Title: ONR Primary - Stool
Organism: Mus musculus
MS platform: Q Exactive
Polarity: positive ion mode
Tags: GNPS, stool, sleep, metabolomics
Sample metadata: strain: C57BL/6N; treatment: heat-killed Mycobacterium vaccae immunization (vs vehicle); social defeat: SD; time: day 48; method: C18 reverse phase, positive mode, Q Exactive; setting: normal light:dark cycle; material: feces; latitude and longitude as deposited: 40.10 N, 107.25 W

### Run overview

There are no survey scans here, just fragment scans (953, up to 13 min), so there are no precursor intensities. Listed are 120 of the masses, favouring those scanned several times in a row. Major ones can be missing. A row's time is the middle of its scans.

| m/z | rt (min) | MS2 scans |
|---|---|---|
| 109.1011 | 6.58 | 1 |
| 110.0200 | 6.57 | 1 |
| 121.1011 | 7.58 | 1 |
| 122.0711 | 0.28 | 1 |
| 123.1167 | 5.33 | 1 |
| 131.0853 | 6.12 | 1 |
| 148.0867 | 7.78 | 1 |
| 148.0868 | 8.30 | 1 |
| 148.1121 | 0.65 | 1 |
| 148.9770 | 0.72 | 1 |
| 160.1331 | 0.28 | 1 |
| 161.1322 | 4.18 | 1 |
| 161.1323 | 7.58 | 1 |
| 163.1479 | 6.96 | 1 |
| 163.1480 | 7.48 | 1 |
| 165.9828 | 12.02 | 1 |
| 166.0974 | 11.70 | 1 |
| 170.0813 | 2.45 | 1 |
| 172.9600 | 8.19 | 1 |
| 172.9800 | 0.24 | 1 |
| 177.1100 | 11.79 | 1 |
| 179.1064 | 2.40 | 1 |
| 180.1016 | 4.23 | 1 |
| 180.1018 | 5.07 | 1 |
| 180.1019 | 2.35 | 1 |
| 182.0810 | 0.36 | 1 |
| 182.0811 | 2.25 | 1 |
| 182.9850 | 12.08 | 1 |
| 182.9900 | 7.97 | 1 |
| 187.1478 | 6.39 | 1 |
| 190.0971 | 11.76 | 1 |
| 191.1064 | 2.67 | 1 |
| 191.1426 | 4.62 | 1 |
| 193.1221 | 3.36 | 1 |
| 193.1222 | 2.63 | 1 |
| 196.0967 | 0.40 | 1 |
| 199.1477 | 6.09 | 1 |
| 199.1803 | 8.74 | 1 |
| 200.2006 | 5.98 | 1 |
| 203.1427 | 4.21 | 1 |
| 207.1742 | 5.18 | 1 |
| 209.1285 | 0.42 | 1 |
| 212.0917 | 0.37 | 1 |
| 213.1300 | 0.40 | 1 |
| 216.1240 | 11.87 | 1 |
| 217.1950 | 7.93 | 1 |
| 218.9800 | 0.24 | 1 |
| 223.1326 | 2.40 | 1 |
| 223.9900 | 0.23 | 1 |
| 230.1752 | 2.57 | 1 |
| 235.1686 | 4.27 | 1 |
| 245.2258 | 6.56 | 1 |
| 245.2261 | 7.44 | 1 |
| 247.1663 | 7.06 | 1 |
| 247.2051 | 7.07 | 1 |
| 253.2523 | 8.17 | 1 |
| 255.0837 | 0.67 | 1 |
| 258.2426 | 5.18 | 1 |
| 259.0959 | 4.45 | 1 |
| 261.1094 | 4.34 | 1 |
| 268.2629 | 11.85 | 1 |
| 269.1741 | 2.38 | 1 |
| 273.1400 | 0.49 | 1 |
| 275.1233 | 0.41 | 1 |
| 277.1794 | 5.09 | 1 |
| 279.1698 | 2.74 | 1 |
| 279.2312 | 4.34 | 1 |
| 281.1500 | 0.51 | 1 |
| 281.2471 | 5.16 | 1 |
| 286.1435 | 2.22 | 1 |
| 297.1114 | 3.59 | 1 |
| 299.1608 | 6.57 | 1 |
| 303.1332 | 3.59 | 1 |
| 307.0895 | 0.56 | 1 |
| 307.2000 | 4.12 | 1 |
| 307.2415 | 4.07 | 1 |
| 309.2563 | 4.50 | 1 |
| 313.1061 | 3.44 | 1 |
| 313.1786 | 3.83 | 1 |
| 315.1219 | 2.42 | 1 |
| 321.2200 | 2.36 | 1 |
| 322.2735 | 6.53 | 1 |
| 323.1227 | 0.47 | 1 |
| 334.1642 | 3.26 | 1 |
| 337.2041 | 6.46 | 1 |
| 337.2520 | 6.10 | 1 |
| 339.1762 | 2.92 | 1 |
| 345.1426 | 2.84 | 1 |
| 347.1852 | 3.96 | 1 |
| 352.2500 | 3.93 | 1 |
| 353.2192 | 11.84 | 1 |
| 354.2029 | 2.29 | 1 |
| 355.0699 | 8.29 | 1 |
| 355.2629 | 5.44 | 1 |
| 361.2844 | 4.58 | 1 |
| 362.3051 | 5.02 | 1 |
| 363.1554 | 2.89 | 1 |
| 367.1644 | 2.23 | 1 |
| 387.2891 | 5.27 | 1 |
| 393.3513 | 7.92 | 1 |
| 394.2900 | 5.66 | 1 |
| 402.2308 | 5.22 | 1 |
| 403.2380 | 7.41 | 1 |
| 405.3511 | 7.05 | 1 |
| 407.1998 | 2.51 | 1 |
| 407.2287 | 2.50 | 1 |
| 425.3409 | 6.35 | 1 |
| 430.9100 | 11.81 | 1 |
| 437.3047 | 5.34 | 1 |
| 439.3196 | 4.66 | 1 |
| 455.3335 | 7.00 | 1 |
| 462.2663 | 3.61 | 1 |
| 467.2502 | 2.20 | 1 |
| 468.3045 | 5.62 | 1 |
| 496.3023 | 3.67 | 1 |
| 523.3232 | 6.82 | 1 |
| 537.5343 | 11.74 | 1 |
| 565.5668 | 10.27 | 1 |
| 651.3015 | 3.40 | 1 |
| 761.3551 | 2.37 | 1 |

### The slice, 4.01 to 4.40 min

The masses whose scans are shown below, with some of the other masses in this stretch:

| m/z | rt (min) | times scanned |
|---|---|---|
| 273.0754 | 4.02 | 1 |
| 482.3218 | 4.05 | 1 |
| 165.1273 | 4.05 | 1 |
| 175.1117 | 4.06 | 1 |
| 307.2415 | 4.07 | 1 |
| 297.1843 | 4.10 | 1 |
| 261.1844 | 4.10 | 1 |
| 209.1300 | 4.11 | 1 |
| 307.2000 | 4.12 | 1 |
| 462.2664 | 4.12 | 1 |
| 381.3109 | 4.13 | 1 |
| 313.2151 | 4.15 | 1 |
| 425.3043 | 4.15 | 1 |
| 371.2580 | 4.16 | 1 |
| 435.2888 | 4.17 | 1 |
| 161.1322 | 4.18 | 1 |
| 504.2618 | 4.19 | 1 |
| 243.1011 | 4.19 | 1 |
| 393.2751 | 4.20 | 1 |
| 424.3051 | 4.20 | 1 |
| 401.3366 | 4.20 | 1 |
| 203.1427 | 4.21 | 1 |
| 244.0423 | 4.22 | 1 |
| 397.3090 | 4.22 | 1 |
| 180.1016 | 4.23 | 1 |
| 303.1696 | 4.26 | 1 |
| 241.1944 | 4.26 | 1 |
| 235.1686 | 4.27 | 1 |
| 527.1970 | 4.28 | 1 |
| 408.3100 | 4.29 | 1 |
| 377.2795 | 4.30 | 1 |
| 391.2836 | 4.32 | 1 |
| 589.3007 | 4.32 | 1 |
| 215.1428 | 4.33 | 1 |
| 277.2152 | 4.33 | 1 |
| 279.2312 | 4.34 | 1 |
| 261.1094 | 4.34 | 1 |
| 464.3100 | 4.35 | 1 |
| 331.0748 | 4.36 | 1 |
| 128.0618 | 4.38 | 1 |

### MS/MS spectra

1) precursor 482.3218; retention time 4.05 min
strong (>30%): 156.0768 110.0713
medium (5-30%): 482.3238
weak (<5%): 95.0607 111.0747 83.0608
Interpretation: Best ion formula, uncertain: C25H44N3O6+. This scan alone may not settle the call. (p = 0.86).
Peaks:
  110.0713 C5H8N3+
  156.0768 C6H10N3O2+
  482.3238 C25H44N3O6+ precursor

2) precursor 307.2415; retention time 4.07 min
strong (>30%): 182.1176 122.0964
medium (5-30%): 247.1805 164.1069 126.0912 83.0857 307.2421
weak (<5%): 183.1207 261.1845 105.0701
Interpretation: Best ion formula, uncertain: C23H31+. May be an in-source fragment. Much of the strong signal is not assigned to this ion.

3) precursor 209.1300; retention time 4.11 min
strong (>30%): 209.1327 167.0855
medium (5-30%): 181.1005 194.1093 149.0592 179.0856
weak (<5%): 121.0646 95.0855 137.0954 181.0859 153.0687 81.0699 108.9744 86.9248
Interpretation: Best ion formula, uncertain: C16H17+. (p = 0.90).
Peaks:
  81.0699 C6H9+
  95.0855 C7H11+
  167.0855 C13H11+
  179.0856 C14H11+
  181.1005 C14H13+
  194.1093 C15H14+•
  209.1327 C16H17+ precursor

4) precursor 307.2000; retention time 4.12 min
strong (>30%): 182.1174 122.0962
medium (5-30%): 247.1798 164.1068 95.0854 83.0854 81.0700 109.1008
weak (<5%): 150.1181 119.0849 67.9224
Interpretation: Ion C17H27N2O3+, likely [M+H]+ of C17H26N2O3; structure open. (p = 0.78).
Peaks:
  81.0700 C6H9+
  83.0854 C6H11+
  95.0854 C7H11+
  109.1008 C8H13+
  119.0849 C9H11+
  122.0962 C8H12N+
  164.1068 C10H14NO+
  182.1174 C10H16NO2+
  247.1798 C15H23N2O+

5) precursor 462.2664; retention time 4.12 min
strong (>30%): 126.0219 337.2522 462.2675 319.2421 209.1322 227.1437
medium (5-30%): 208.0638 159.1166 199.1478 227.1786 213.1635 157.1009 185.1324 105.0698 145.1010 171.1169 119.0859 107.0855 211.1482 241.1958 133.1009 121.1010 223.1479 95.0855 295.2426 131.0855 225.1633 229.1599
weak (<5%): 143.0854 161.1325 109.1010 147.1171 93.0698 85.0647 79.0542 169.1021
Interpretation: Best ion formula, uncertain: C26H40NO4S+. (p = 0.64).
Peaks:
  93.0698 C7H9+
  95.0855 C7H11+
  105.0698 C8H9+
  107.0855 C8H11+
  109.1010 C8H13+
  119.0859 C9H11+
  121.1010 C9H13+
  126.0219 C2H8NO3S+
  131.0855 C10H11+
  133.1009 C10H13+
  143.0854 C11H11+
  145.1010 C11H13+
  147.1171 C11H15+
  157.1009 C12H13+
  159.1166 C12H15+
  161.1325 C12H17+
  171.1169 C13H15+
  185.1324 C14H17+
  199.1478 C15H19+
  208.0638 C7H14NO4S+
  209.1322 C16H17+
  211.1482 C16H19+
  213.1635 C16H21+
  223.1479 C17H19+
  225.1633 C17H21+
  227.1437 C16H19O+
  227.1786 C17H23+
  241.1958 C18H25+
  295.2426 C22H31+
  319.2421 C24H31+
  337.2522 C24H33O+
  462.2675 C26H40NO4S+ precursor

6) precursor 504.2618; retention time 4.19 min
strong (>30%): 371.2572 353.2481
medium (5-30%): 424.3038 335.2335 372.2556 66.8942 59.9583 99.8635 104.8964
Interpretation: Composition C24H42NO8S+; not identified further. This scan alone may not settle the call. Much of the strong signal is not assigned to this ion.

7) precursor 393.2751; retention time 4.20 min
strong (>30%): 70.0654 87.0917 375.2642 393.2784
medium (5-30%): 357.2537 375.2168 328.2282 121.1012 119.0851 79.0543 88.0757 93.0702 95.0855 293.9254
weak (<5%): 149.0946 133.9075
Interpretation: Ion C22H37N2O4+, likely [M+H]+ of C22H36N2O4; structure open. (p = 0.82).
Peaks:
  70.0654 C4H8N+
  79.0543 C6H7+
  87.0917 C4H11N2+
  88.0757 C4H10NO+
  93.0702 C7H9+
  95.0855 C7H11+
  119.0851 C9H11+
  121.1012 C9H13+
  328.2282 C21H30NO2+
  357.2537 C22H33N2O2+
  375.2642 C22H35N2O3+
  393.2784 C22H37N2O4+ precursor

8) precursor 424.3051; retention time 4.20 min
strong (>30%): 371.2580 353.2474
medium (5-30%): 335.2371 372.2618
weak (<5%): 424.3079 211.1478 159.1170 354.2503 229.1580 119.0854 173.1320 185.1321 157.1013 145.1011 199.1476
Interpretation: Likely 3-Dehydrocholic acid, CC(CCC(=O)O)C1CCC2C3C(O)CC4CC(=O)CCC4(C)C3CC(O)C12C or a close isomer (C24H38O5, [M+NH4]+). (p = 0.88). Likely class: Steroids and steroid derivatives.
Ranked candidates for C24H38O5 [M+NH4]+:
  3-Dehydrocholic acid, CC(CCC(=O)O)C1CCC2C3C(O)CC4CC(=O)CCC4(C)C3CC(O)C12C, p=39%
  not listed, p=61%
Peaks:
  335.2371 C24H31O+
  353.2474 C24H33O2+
  371.2580 C24H35O3+
  424.3079 C24H42NO5+ precursor

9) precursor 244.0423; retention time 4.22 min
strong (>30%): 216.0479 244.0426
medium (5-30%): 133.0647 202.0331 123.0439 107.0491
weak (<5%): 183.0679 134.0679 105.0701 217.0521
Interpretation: Best ion formula, uncertain: C13H10NO2S+. (p = 0.78).
Peaks:
  107.0491 C7H7O+
  123.0439 C7H7O2+
  216.0479 C12H10NOS+
  244.0426 C13H10NO2S+ precursor

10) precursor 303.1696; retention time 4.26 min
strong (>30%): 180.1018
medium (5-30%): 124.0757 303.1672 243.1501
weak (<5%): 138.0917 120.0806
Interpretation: Best ion formula, uncertain: C17H23N2O3+. (p = 0.53).
Peaks:
  124.0757 C7H10NO+
  138.0917 C8H12NO+
  180.1018 C10H14NO2+
  243.1501 C15H19N2O+
  303.1672 C17H23N2O3+ precursor

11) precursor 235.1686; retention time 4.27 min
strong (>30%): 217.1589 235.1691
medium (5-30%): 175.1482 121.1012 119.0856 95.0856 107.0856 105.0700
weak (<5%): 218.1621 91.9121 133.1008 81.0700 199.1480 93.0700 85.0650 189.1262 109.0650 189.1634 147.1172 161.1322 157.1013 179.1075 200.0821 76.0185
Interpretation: Tentative: Valerenic acid (C15H22O2, [M+H]+), CC(=CC1CCC(C)C2CCC(C)=C12)C(=O)O, or a close isomer.
Peaks:
  81.0700 C6H9+
  93.0700 C7H9+
  95.0856 C7H11+
  105.0700 C8H9+
  107.0856 C8H11+
  109.0650 C7H9O+
  119.0856 C9H11+
  121.1012 C9H13+
  133.1008 C10H13+
  147.1172 C11H15+
  157.1013 C12H13+
  161.1322 C12H17+
  179.1075 C11H15O2+
  189.1634 C14H21+
  199.1480 C15H19+
  217.1589 C15H21O+
  235.1691 C15H23O2+ precursor

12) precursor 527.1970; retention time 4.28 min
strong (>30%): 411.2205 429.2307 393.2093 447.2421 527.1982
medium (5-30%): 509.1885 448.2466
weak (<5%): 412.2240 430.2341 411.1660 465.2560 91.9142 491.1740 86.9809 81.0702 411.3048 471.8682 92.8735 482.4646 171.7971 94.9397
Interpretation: Neutral losses: H2O to 509.1885, SO3 to 447.2421. Formula: undetermined. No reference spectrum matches.

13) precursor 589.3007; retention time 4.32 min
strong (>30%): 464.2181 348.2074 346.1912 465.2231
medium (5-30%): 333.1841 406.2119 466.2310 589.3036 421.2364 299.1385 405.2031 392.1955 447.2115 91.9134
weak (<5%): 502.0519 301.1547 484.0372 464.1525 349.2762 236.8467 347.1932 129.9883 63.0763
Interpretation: Ion C33H41N4O6+, likely [M+H]+ of C33H40N4O6; structure open. (p = 0.83).
Ranked candidates for C33H40N4O6 [M+H]+:
  CC=C1C(=CC2=NC(=Cc3[nH]c(CC4NC(=O)C(CC)=C4C)c(C)c3CCC(=O)O)C(CCC(=O)O)=C2C)NC(=O)C1C (in silico), p=10%
  not listed, p=90%
Peaks:
  299.1385 C17H19N2O3+
  333.1841 C23H25O2+
  346.1912 C22H24N3O+
  348.2074 C22H26N3O+
  392.1955 C23H26N3O3+
  405.2031 C21H29N2O6+
  406.2119 C24H28N3O3+
  421.2364 C27H33O4+
  464.2181 C26H30N3O5+
  589.3036 C33H41N4O6+ precursor

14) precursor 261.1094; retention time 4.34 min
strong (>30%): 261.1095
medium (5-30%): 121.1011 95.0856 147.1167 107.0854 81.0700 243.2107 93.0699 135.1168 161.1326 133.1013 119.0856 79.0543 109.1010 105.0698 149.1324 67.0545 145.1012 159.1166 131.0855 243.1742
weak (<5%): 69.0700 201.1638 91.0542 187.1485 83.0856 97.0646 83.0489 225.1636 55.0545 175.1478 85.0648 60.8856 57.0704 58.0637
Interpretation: Ion C13H18NaO4+, likely [M+Na]+ of C13H18O4; structure open. (p = 0.75).
Peaks:
  55.0545 C4H7+
  57.0704 C4H9+
  67.0545 C5H7+
  69.0700 C5H9+
  79.0543 C6H7+
  81.0700 C6H9+
  83.0489 C5H7O+
  83.0856 C6H11+
  85.0648 C5H9O+
  91.0542 C7H7+
  93.0699 C7H9+
  95.0856 C7H11+
  97.0646 C6H9O+
  105.0698 C8H9+
  107.0854 C8H11+
  109.1010 C8H13+
  119.0856 C9H11+
  121.1011 C9H13+
  131.0855 C10H11+
  133.1013 C10H13+
  135.1168 C10H15+
  145.1012 C11H13+
  147.1167 C11H15+
  149.1324 C11H17+
  159.1166 C12H15+
  261.1095 C13H18NaO4+ precursor

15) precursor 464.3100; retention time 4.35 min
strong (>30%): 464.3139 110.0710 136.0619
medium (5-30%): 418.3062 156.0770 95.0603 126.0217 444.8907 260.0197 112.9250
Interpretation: Composition C25H42N3O5+; not identified further. (p = 0.93). Likely class: Carboxylic acids and derivatives. This scan alone may not settle the call.
Peaks:
  95.0603 C5H7N2+
  110.0710 C5H8N3+
  156.0770 C6H10N3O2+
  418.3062 C24H40N3O3+
  464.3139 C25H42N3O5+ precursor

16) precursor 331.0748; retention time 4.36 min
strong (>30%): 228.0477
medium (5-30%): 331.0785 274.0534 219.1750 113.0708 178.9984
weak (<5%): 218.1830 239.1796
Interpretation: Best ion formula, uncertain: C16H15N2O4S+. This scan alone may not settle the call. (p = 0.73).
Peaks:
  113.0708 C5H9N2O+
  228.0477 C13H10NOS+
  274.0534 C14H12NO3S+
  331.0785 C16H15N2O4S+ precursor

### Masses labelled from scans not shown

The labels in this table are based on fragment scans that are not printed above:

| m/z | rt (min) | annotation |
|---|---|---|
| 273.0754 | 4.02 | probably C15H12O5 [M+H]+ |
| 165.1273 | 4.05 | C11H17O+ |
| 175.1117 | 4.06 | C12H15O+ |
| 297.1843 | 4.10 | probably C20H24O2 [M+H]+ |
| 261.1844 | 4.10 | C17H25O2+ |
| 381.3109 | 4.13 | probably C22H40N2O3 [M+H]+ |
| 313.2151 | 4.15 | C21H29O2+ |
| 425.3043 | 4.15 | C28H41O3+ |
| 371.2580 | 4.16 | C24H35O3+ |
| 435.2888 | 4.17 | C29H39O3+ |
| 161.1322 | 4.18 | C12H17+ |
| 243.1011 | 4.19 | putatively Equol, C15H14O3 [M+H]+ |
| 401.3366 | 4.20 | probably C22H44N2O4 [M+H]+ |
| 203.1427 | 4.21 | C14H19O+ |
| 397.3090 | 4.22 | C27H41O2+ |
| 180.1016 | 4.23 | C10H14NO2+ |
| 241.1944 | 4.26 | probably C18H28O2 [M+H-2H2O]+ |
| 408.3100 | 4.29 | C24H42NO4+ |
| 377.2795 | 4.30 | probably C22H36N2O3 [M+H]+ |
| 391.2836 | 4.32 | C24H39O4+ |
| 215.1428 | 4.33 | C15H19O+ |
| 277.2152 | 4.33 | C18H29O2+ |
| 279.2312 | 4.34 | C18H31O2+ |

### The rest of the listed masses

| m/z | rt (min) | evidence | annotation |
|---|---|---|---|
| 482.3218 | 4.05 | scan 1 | tentatively C25H44N3O6+ |
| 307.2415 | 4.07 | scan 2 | tentatively C23H31+ (the spectrum may be mixed) |
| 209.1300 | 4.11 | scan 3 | tentatively C16H17+ |
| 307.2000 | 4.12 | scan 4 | probably C17H26N2O3 [M+H]+ |
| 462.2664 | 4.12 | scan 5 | tentatively C26H40NO4S+ |
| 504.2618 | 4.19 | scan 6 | probably C24H42NO8S+ (the spectrum may be mixed) |
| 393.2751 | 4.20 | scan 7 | probably C22H36N2O4 [M+H]+ |
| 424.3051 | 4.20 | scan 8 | likely 3-Dehydrocholic acid or an isomer, C24H38O5 [M+NH4]+ |
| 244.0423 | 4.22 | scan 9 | tentatively C13H10NO2S+ |
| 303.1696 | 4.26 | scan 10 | tentatively C17H23N2O3+ |
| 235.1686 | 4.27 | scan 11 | tentatively Valerenic acid or an isomer, C15H22O2 [M+H]+ |
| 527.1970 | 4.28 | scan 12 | unknown |
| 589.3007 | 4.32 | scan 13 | probably C33H40N4O6 [M+H]+ |
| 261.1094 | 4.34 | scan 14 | probably C13H18O4 [M+Na]+ |
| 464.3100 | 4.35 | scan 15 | probably C25H42N3O5+ |
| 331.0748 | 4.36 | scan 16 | tentatively C16H15N2O4S+ |
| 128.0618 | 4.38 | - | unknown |